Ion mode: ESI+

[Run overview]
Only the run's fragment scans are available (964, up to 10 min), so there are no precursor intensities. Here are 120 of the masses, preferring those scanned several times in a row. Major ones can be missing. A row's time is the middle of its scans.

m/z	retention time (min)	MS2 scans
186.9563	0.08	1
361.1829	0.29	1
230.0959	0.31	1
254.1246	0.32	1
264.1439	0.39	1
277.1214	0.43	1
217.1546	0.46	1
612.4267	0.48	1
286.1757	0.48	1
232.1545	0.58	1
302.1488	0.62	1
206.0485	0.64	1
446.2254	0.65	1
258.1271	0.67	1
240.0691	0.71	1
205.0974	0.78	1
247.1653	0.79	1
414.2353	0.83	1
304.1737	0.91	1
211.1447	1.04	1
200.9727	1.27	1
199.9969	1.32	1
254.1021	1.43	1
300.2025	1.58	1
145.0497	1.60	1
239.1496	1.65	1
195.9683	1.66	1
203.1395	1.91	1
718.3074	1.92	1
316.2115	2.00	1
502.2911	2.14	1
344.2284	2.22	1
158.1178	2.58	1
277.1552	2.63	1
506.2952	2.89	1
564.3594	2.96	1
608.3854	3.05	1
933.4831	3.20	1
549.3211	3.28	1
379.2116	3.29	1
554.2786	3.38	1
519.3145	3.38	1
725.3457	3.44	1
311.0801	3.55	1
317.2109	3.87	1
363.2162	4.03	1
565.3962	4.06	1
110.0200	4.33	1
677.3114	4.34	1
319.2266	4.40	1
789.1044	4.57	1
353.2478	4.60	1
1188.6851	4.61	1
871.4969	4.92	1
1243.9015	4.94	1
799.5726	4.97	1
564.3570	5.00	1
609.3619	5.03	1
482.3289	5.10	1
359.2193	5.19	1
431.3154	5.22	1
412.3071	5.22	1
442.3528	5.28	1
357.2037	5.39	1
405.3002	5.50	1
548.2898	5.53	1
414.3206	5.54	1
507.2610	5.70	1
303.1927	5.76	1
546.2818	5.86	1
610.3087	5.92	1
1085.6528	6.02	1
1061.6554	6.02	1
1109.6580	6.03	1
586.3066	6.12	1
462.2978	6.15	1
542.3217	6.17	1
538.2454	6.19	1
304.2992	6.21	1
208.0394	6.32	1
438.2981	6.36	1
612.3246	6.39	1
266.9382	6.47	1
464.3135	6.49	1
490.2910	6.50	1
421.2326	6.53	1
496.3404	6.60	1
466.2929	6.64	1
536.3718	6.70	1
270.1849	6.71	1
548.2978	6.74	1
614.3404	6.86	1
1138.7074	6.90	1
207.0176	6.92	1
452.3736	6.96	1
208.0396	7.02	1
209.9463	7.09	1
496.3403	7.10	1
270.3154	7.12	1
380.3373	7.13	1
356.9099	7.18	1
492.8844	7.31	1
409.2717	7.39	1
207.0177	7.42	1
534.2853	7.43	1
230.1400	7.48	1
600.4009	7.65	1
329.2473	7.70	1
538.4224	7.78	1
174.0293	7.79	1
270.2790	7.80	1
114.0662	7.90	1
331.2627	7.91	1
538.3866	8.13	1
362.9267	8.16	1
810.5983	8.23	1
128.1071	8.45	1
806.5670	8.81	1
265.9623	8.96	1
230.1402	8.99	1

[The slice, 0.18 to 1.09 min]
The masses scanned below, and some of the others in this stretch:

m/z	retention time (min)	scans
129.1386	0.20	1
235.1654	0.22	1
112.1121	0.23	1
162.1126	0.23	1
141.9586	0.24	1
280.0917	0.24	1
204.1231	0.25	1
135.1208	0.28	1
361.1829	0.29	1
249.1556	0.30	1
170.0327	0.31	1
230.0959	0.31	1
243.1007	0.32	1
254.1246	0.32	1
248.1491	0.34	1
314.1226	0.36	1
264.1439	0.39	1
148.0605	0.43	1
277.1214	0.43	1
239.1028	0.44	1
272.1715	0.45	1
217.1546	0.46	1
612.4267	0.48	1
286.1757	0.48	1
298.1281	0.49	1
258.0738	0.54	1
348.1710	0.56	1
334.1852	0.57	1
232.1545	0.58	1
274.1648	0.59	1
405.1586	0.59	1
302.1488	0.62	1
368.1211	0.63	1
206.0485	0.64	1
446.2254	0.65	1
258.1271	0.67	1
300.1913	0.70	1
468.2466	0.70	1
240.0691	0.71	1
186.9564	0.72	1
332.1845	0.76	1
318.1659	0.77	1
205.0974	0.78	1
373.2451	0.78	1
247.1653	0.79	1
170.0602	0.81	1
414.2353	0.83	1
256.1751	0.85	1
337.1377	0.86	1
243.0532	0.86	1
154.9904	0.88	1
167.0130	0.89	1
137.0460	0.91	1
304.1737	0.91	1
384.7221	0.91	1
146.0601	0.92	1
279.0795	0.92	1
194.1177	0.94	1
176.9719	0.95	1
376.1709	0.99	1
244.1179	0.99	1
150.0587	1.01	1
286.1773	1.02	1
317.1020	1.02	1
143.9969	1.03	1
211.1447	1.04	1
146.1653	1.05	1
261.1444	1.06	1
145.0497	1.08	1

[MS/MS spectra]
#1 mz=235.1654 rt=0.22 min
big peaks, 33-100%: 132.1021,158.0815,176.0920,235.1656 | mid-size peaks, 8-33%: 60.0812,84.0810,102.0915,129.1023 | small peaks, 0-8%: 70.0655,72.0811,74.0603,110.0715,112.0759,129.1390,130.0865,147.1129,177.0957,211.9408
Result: Ion formula C10H23N2O4+; adduct and structure open.
Assigned peaks:
  60.0812 = C3H10N+ (C7H13NO4 lost)
  70.0655 = C4H8N+ (C6H15NO4 lost)
  72.0811 = C4H10N+ (C6H13NO4 lost)
  74.0603 = C3H8NO+ (C7H15NO3 lost)
  84.0810 = C5H10N+ (C5H13NO4 lost)
  102.0915 = C5H12NO+ (C5H11NO3 lost)
  129.1023 = C6H13N2O+ (C4H10O3 lost)
  129.1390 = C7H17N2+ (C3H6O4 lost)
  130.0865 = C6H12NO2+ (C4H11NO2 lost)
  132.1021 = C6H14NO2+ (C4H9NO2 lost)
  147.1129 = C6H15N2O2+ (C4H8O2 lost)
  158.0815 = C7H12NO3+
  176.0920 = C7H14NO4+ (C3H9N lost)
  235.1656 = C10H23N2O4+ precursor

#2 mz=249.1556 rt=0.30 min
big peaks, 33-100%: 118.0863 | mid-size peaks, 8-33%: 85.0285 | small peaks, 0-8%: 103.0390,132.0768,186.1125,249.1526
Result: Ion formula C9H21N4O4+; adduct and structure open. Another ion of the same compound would help confirm this.
Assigned peaks:
  85.0285 = C4H5O2+ (C5H16N4O2 lost)
  118.0863 = C5H12NO2+ (C4H9N3O2 lost)
  132.0768 = C4H10N3O2+ (C5H11NO2 lost)

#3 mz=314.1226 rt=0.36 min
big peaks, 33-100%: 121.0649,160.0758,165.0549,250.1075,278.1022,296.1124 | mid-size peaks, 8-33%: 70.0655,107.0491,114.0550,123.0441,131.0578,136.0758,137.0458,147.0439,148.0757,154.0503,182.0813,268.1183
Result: C14H20NO7+; most likely C14H19NO7 as [M+H]+. No structure assigned. Likely class: Carboxylic acids and derivatives.
Possible structures for C14H19NO7 [M+H]+ (probability):
  O=C(O)C(Cc1ccc(O)cc1)NCC1(O)OCC(O)C1O (in silico), p=13%
  O=C(O)C(Cc1ccc(O)cc1)NCC(=O)C(O)C(O)CO (in silico), p=6%
  none of these, p=81%
Assigned peaks:
  70.0655 = C4H8N+
  107.0491 = C7H7O+
  114.0550 = C5H8NO2+
  121.0649 = C8H9O+ (C6H11NO6 lost)
  123.0441 = C7H7O2+ (C7H13NO5 lost)
  136.0758 = C8H10NO+ (C6H10O6 lost)
  147.0439 = C9H7O2+ (C5H13NO5 lost)
  148.0757 = C9H10NO+ (C5H10O6 lost)
  154.0503 = C7H8NO3+ (C7H12O4 lost)
  160.0758 = C10H10NO+ (C4H10O6 lost)
  165.0549 = C9H9O3+ (C5H11NO4 lost)
  182.0813 = C9H12NO3+ (C5H8O4 lost)
  250.1075 = C13H16NO4+ (CH2O2 + H2O lost)
  268.1183 = C13H18NO5+ (CH2O2 lost)
  278.1022 = C14H16NO5+ (2 H2O lost)
  296.1124 = C14H18NO6+ (H2O lost)

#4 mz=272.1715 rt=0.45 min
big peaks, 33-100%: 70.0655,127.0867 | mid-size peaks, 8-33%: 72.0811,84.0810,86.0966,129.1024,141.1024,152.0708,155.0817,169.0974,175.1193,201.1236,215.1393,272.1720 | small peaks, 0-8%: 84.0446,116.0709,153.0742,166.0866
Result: C11H22N5O3+; most likely C11H21N5O3 as [M+H]+. No structure assigned. Likely class: Carboxylic acids and derivatives.
Possible structures for C11H21N5O3 [M+H]+ (probability):
  Prolylarginine, N=C(N)NCCCC(NC(=O)C1CCCN1)C(=O)O, p=6%
  NC(N)=NCCCC(N)C(=O)N1CCCC1C(=O)O, p=4%
  none of these, p=90%
Assigned peaks:
  70.0655 = C4H8N+
  72.0811 = C4H10N+
  84.0446 = C4H6NO+ (C7H16N4O2 lost)
  84.0810 = C5H10N+ (C6H12N4O3 lost)
  86.0966 = C5H12N+ (C6H10N4O3 lost)
  116.0709 = C5H10NO2+ (C6H12N4O lost)
  127.0867 = C6H11N2O+ (C5H11N3O2 lost)
  129.1024 = C6H13N2O+ (C5H9N3O2 lost)
  141.1024 = C7H13N2O+ (C4H9N3O2 lost)
  152.0708 = C8H10NO2+ (C3H12N4O lost)
  155.0817 = C7H11N2O2+ (C4H11N3O lost)
  166.0866 = C9H12NO2+ (C2H10N4O lost)
  169.0974 = C8H13N2O2+ (C3H9N3O lost)
  175.1193 = C6H15N4O2+ (C5H7NO lost)
  201.1236 = C9H17N2O3+ (C2H5N3 lost)
  215.1393 = C10H19N2O3+ (CH3N3 lost)
  272.1720 = C11H22N5O3+ precursor

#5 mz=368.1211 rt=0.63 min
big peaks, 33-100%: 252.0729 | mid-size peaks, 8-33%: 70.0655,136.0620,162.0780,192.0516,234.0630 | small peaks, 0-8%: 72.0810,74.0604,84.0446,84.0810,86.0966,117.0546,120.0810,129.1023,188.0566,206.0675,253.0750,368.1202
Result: C14H18N5O7+; most likely C14H17N5O7 as [M+H]+. No structure assigned. Likely class: Purine nucleosides.
Possible structures for C14H17N5O7 [M+H]+ (probability):
  O=C(O)CC(Nc1ncnc2c1ncn2C1CC(O)C(CO)O1)C(=O)O (in silico), p=22%
  none of these, p=78%
Assigned peaks:
  70.0655 = C4H8N+
  84.0446 = C4H6NO+
  84.0810 = C5H10N+
  86.0966 = C5H12N+
  117.0546 = C5H9O3+
  129.1023 = C6H13N2O+
  136.0620 = C5H6N5+
  162.0780 = C7H8N5+
  188.0566 = C8H6N5O+ (C6H12O6 lost)
  192.0516 = C7H6N5O2+ (C7H12O5 lost)
  206.0675 = C8H8N5O2+ (C6H10O5 lost)
  234.0630 = C9H8N5O3+ (C5H10O4 lost)
  252.0729 = C9H10N5O4+ (C5H8O3 lost)
  368.1202 = C14H18N5O7+ precursor

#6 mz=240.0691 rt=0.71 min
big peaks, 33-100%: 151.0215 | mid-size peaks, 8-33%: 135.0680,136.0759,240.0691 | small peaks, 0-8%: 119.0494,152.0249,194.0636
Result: C11H14NO3S+; most likely C11H13NO3S as [M+H]+. No structure assigned.
Possible structures for C11H13NO3S [M+H]+ (probability):
  O=C(O)C1CSC(Cc2ccc(O)cc2)N1 (in silico), p=17%
  none of these, p=83%
Assigned peaks:
  136.0759 = C8H10NO+ (C3H4O2S lost)
  151.0215 = C8H7OS+ (C3H7NO2 lost)
  194.0636 = C10H12NOS+ (CH2O2 lost)
  240.0691 = C11H14NO3S+ precursor

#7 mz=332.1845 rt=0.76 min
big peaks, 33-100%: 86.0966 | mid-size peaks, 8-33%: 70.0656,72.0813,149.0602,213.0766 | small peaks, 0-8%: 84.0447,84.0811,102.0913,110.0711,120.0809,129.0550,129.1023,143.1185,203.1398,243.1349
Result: Small ions: 86.0966 C5H12N+, 84.0811 C5H10N+, 84.0447 C4H6NO+, 72.0813 C4H10N+, 70.0656 C4H8N+.

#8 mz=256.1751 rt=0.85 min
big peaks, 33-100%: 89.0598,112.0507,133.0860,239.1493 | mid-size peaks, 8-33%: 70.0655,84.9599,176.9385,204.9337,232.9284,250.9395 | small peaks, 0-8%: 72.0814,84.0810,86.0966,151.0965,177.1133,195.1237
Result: Likely pentaethylene glycol, OCCOCCOCCOCCOCCO (C10H22O6, [M+NH4]+). Likely class: Organooxygen compounds.
Possible structures for C10H22O6 [M+NH4]+ (probability):
  pentaethylene glycol, OCCOCCOCCOCCOCCO, p=80%
  none of these, p=20%
Assigned peaks:
  89.0598 = C4H9O2+ (piece *CCOCCO)
  133.0860 = C6H13O3+ (piece *CCOCCOCCO)
  177.1133 = C8H17O4+ (piece *CCOCCOCCOCCO)
  239.1493 = C10H23O6+ (NH3 lost)

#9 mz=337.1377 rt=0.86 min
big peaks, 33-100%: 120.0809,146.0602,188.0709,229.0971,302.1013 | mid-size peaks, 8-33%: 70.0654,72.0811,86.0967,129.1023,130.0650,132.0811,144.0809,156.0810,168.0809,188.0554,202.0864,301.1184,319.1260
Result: C16H21N2O6+; most likely C16H20N2O6 as [M+H]+. No structure assigned.
Assigned peaks:
  70.0654 = C4H8N+
  72.0811 = C4H10N+
  86.0967 = C5H12N+
  120.0809 = C8H10N+
  129.1023 = C6H13N2O+
  130.0650 = C9H8N+
  132.0811 = C9H10N+
  144.0809 = C10H10N+ (C6H11NO6 lost)
  146.0602 = C9H8NO+ (C7H13NO5 lost)
  156.0810 = C11H10N+ (C5H11NO6 lost)
  168.0809 = C12H10N+ (C4H11NO6 lost)
  188.0554 = C7H10NO5+ (C9H11NO lost)
  188.0709 = C11H10NO2+ (C5H11NO4 lost)
  202.0864 = C12H12NO2+ (C4H9NO4 lost)
  229.0971 = C13H13N2O2+ (C3H8O4 lost)
  301.1184 = C16H17N2O4+ (2 H2O lost)

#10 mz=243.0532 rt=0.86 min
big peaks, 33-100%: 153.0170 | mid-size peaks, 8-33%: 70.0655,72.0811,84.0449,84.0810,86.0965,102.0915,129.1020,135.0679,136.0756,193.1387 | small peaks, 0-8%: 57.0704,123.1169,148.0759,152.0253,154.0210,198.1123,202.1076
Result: Ion formula probably C11H12KN2O2+. Another ion of the same compound would help confirm this.

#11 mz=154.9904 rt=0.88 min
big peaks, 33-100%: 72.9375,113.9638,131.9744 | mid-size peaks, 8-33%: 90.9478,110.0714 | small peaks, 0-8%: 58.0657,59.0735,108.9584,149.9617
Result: Reads as inorganic or metal-containing ion.

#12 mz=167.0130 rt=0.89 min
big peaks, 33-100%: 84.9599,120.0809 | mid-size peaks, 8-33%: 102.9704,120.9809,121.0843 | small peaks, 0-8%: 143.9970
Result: Likely calcium adduct ion: CaC5H7N2O2+.

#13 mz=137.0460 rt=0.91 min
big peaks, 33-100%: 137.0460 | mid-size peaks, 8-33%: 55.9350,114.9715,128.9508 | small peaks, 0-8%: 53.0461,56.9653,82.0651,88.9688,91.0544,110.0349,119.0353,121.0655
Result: Ion formula probably C5H5N4O+. This scan alone may not settle the call.

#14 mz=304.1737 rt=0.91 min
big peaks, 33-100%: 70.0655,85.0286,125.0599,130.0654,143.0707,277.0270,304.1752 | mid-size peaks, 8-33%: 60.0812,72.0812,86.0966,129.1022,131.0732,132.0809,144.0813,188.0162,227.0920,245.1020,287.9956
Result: C14H26NO6+; most likely C14H25NO6 as [M+H]+. No structure assigned.
Assigned peaks:
  60.0812 = C3H10N+
  70.0655 = C4H8N+
  72.0812 = C4H10N+
  85.0286 = C4H5O2+
  86.0966 = C5H12N+
  125.0599 = C7H9O2+ (C7H17NO4 lost)
  130.0654 = C9H8N+
  131.0732 = C9H9N+•
  132.0809 = C9H10N+
  143.0707 = C7H11O3+ (C7H15NO3 lost)
  144.0813 = C10H10N+
  227.0920 = C11H15O5+
  245.1020 = C11H17O6+ (C3H9N lost)
  304.1752 = C14H26NO6+ precursor

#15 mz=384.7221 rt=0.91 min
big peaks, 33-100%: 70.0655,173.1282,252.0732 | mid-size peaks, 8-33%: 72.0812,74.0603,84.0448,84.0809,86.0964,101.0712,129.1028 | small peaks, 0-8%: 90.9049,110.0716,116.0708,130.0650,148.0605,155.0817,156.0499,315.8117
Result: Small ions: 155.0817 C7H11N2O2+, 130.0650 C9H8N+, 129.1028 C6H13N2O+, 116.0708 C5H10NO2+, 110.0716 C5H8N3+, 101.0712 C4H9N2O+, 86.0964 C5H12N+, 84.0809 C5H10N+, 84.0448 C4H6NO+, 74.0603 C3H8NO+, 72.0812 C4H10N+, 70.0655 C4H8N+.

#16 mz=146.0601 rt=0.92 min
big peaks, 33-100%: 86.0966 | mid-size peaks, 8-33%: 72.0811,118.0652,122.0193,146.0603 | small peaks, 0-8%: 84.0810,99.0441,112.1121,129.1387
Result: Ion formula C9H8NO+; adduct and structure open. Much of the strong signal is not assigned to this ion.

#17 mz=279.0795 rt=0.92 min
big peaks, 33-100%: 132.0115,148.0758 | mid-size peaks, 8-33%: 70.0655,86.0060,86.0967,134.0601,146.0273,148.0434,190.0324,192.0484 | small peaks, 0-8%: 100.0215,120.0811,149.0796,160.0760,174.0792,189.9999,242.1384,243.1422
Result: [M+H]+ of C13H14N2O3S; best candidate, uncertain: O=C(O)C1CSC(Cc2c[nH]c3ccc(O)cc23)N1.
Possible structures for C13H14N2O3S [M+H]+ (probability):
  O=C(O)C1CSC(Cc2c[nH]c3ccc(O)cc23)N1, p=66%
  none of these, p=34%
Assigned peaks:
  70.0655 = C4H8N+
  86.0060 = C3H4NS+ (C10H11NO3 lost)
  100.0215 = C4H6NS+ (C9H9NO3 lost)
  120.0811 = C8H10N+ (C5H5NO3S lost)
  132.0115 = C4H6NO2S+ (C9H9NO lost)
  134.0601 = C8H8NO+ (C5H7NO2S lost)
  146.0273 = C5H8NO2S+ (C8H7NO lost)
  148.0434 = C5H10NO2S+ (C8H5NO lost)
  148.0758 = C9H10NO+ (C4H5NO2S lost)
  160.0760 = C10H10NO+ (C3H5NO2S lost)
  190.0324 = C10H8NOS+ (C3H7NO2 lost)
  192.0484 = C10H10NOS+ (C3H5NO2 lost)

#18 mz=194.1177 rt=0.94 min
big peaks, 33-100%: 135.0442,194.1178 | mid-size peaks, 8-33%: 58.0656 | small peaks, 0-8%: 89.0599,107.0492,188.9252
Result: [M]+ of C11H16NO2; best candidate, uncertain: (4-carboxyphenyl)methyl-trimethylazanium, C[N+](C)(C)Cc1ccc(C(=O)O)cc1.
Possible structures for C11H16NO2 [M]+ (probability):
  (4-carboxyphenyl)methyl-trimethylazanium, C[N+](C)(C)Cc1ccc(C(=O)O)cc1, p=57%
  (3-carboxyphenyl)methyl-trimethylazanium, C[N+](C)(C)Cc1cccc(C(=O)O)c1, p=6%
  none of these, p=37%
Assigned peaks:
  58.0656 = C3H8N+ (C8H8O2 lost)
  107.0492 = C7H7O+ (C4H9NO lost)
  135.0442 = C8H7O2+ (C3H9N lost)
  194.1178 = C11H16NO2+ precursor

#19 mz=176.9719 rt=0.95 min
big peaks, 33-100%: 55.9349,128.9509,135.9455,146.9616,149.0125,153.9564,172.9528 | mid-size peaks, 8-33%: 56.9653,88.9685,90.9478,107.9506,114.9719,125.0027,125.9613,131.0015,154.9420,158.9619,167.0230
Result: Reads as inorganic or metal-containing ion.

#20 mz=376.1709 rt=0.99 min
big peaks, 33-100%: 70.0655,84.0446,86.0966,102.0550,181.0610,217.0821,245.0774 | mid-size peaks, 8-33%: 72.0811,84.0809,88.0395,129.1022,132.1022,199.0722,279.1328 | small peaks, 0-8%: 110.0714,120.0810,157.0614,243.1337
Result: C15H26N3O8+; most likely C15H25N3O8 as [M+H]+. No structure assigned.
Possible structures for C15H25N3O8 [M+H]+ (probability):
  Asp-Glu-Ile, CCC(C)C(NC(=O)C(CCC(=O)O)NC(=O)C(N)CC(=O)O)C(=O)O, p=12%
  Asp-Glu-Leu, CC(C)CC(NC(=O)C(CCC(=O)O)NC(=O)C(N)CC(=O)O)C(=O)O, p=10%
  Glu-Asp-Leu, CC(C)CC(NC(=O)C(CC(=O)O)NC(=O)C(N)CCC(=O)O)C(=O)O, p=3%
  none of these, p=75%
Assigned peaks:
  70.0655 = C4H8N+
  72.0811 = C4H10N+
  84.0446 = C4H6NO+
  84.0809 = C5H10N+
  86.0966 = C5H12N+
  88.0395 = C3H6NO2+
  102.0550 = C4H8NO2+
  110.0714 = C5H8N3+
  120.0810 = C8H10N+
  129.1022 = C6H13N2O+
  132.1022 = C6H14NO2+
  157.0614 = C6H9N2O3+
  181.0610 = C8H9N2O3+ (C7H17NO5 lost)
  199.0722 = C8H11N2O4+ (C7H15NO4 lost)
  217.0821 = C8H13N2O5+ (C7H13NO3 lost)
  243.1337 = C11H19N2O4+ (C4H7NO4 lost)
  245.0774 = C9H13N2O6+ (C6H13NO2 lost)

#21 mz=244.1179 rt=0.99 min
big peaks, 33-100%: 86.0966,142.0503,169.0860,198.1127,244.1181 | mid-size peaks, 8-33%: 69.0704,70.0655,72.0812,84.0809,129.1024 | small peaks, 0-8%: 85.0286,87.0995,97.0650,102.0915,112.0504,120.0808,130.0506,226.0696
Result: C11H18NO5+; most likely C11H17NO5 as [M+H]+. No structure assigned. Likely class: Carboxylic acids and derivatives.
Assigned peaks:
  69.0704 = C5H9+ (C6H9NO5 lost)
  70.0655 = C4H8N+ (C7H10O5 lost)
  72.0812 = C4H10N+ (C7H8O5 lost)
  84.0809 = C5H10N+ (C6H8O5 lost)
  85.0286 = C4H5O2+ (C7H13NO3 lost)
  86.0966 = C5H12N+ (C6H6O5 lost)
  97.0650 = C6H9O+ (C5H9NO4 lost)
  102.0915 = C5H12NO+ (C6H6O4 lost)
  142.0503 = C6H8NO3+ (C5H10O2 lost)
  169.0860 = C9H13O3+ (C2H5NO2 lost)
  198.1127 = C10H16NO3+ (CH2O2 lost)
  244.1181 = C11H18NO5+ precursor

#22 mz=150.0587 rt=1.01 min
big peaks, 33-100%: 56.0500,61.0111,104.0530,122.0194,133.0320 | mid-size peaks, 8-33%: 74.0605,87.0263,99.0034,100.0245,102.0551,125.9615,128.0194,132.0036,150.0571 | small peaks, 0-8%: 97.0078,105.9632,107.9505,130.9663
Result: [M+H]+ of C5H11NO2S; best candidate, uncertain: Methionine, CSCCC(N)C(=O)O. Likely class: Carboxylic acids and derivatives.
Possible structures for C5H11NO2S [M+H]+ (probability):
  Methionine, CSCCC(N)C(=O)O, p=62%
  none of these, p=38%
Assigned peaks:
  56.0500 = C3H6N+ (C2H6O2S lost)
  61.0111 = C2H5S+ (C3H7NO2 lost)
  74.0605 = C3H8NO+ (C2H4OS lost)
  87.0263 = C4H7S+ (CH5NO2 lost)
  102.0551 = C4H8NO2+ (CH4S lost)
  104.0530 = C4H10NS+ (CH2O2 lost)
  133.0320 = C5H9O2S+ (NH3 lost)
  150.0571 = C5H12NO2S+ precursor

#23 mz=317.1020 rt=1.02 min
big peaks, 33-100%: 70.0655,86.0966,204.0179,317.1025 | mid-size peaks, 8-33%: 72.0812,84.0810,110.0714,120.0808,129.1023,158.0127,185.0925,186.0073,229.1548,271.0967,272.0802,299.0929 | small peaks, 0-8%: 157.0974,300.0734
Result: Losses from the precursor: H2O to 299.0929, CH3NO to 272.0802, CH2O2 to 271.0967. Small ions: 157.0974 C7H13N2O2+, 129.1023 C6H13N2O+, 120.0808 C8H10N+, 110.0714 C5H8N3+, 86.0966 C5H12N+, 84.0810 C5H10N+, 72.0812 C4H10N+, 70.0655 C4H8N+.

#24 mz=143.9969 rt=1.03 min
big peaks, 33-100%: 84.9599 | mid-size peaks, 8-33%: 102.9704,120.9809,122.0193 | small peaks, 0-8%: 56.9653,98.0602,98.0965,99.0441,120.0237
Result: Reads as inorganic or metal-containing ion.

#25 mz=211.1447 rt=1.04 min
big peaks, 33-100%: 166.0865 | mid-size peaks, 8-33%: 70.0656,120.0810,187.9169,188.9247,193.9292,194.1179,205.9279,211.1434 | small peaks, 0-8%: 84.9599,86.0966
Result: Ion formula probably C11H19N2O2+.
Assigned peaks:
  70.0656 = C4H8N+ (C7H11NO2 lost)
  120.0810 = C8H10N+ (C3H9NO2 lost)
  166.0865 = C9H12NO2+ (C2H7N lost)
  194.1179 = C11H16NO2+ (NH3 lost)
  211.1434 = C11H19N2O2+ precursor

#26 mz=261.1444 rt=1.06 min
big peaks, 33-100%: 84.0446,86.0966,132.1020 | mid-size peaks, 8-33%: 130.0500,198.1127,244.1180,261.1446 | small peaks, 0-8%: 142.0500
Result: gamma-Glutamylleucine, C11H20N2O5, [M+H]+, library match (level 2). SMILES CC(C)CC(N=C(O)CCC(N)C(=O)O)C(=O)O Stereochemistry is not determined.
Assigned peaks:
  84.0446 = C4H6NO+ (C7H15NO4 lost)
  86.0966 = C5H12N+ (C6H9NO5 lost)
  130.0500 = C5H8NO3+ (C6H13NO2 lost)
  132.1020 = C6H14NO2+ (C5H7NO3 lost)
  142.0500 = C6H8NO3+ (C5H13NO2 lost)
  198.1127 = C10H16NO3+ (CH5NO2 lost)
  244.1180 = C11H18NO5+ (NH3 lost)
  261.1446 = C11H21N2O5+ precursor

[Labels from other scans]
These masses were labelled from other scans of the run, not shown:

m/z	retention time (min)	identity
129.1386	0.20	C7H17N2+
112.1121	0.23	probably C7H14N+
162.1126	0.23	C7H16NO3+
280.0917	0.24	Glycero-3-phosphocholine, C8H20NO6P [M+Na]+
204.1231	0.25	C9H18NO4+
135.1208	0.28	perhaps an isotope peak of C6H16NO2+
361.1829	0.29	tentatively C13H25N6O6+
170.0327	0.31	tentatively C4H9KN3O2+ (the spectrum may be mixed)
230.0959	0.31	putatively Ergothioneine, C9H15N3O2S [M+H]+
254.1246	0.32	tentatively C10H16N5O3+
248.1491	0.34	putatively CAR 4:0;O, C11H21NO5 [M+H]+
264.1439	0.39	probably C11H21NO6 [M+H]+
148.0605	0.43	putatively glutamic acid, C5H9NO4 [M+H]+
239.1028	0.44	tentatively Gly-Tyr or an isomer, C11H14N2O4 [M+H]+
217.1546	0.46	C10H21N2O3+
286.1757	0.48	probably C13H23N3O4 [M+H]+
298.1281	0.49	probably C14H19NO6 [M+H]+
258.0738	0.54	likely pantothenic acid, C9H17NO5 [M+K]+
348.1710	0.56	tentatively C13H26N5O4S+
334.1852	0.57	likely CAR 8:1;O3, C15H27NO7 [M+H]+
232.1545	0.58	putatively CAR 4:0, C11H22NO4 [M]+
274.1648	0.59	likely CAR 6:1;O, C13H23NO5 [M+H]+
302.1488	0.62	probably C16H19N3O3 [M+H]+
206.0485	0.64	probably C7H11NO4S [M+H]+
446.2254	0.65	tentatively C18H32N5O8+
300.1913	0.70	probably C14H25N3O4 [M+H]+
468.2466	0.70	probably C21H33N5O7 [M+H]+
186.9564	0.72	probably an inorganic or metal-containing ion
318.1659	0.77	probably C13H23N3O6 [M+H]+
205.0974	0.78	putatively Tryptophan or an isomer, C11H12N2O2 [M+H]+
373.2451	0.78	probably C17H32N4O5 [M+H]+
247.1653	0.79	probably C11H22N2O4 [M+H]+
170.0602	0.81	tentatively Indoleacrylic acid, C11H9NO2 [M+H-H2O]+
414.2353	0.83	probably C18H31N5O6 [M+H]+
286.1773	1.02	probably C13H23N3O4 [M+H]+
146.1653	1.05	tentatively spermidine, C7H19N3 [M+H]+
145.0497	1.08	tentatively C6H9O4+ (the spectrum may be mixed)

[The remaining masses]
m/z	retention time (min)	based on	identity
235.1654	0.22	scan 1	C10H23N2O4+
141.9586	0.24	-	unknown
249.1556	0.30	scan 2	probably C9H21N4O4+
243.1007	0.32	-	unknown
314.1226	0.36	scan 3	probably C14H19NO7 [M+H]+
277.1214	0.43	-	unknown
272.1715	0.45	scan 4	probably C11H21N5O3 [M+H]+
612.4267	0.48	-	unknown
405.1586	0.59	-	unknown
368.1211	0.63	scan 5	probably C14H17N5O7 [M+H]+
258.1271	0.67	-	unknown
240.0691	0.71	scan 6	probably C11H13NO3S [M+H]+
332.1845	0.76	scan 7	unknown
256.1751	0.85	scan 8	likely pentaethylene glycol, C10H22O6 [M+NH4]+, usually a lab contaminant
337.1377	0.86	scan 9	probably C16H20N2O6 [M+H]+
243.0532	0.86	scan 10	tentatively C11H12KN2O2+
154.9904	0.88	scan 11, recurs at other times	probably an inorganic or metal-containing ion (perhaps background, or a peak's tail)
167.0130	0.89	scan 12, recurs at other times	probably a calcium adduct ion (perhaps background, or a peak's tail)
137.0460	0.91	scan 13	tentatively C5H5N4O+
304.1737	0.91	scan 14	probably C14H25NO6 [M+H]+
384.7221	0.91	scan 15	unknown
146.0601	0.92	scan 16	probably C9H8NO+ (the spectrum may be mixed)
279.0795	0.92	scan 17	tentatively O=C(O)C1CSC(Cc2c[nH]c3ccc(O)cc23)N1, C13H14N2O3S [M+H]+
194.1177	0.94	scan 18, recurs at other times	tentatively (4-carboxyphenyl)methyl-trimethylazanium, C11H16NO2 [M]+, usually a lab contaminant (perhaps background, or a peak's tail)
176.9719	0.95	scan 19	probably an inorganic or metal-containing ion
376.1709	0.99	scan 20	probably C15H25N3O8 [M+H]+
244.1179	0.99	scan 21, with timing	probably [M+H-NH3]+ of the molecule that gives 261.1444 (putatively gamma-Glutamylleucine or an isomer)
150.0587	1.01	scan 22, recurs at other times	tentatively Methionine, C5H11NO2S [M+H]+ (perhaps background, or a peak's tail)
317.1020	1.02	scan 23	unknown
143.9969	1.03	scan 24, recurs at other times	probably an inorganic or metal-containing ion (perhaps background, or a peak's tail)
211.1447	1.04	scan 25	tentatively C11H19N2O2+
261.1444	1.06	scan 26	putatively gamma-Glutamylleucine or an isomer, C11H20N2O5 [M+H]+

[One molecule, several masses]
- At 1.06 min, 2 masses probably come from one molecule, putatively gamma-Glutamylleucine or an isomer (C11H20N2O5): 261.1444 [M+H]+ and 244.1179 [M+H-NH3]+.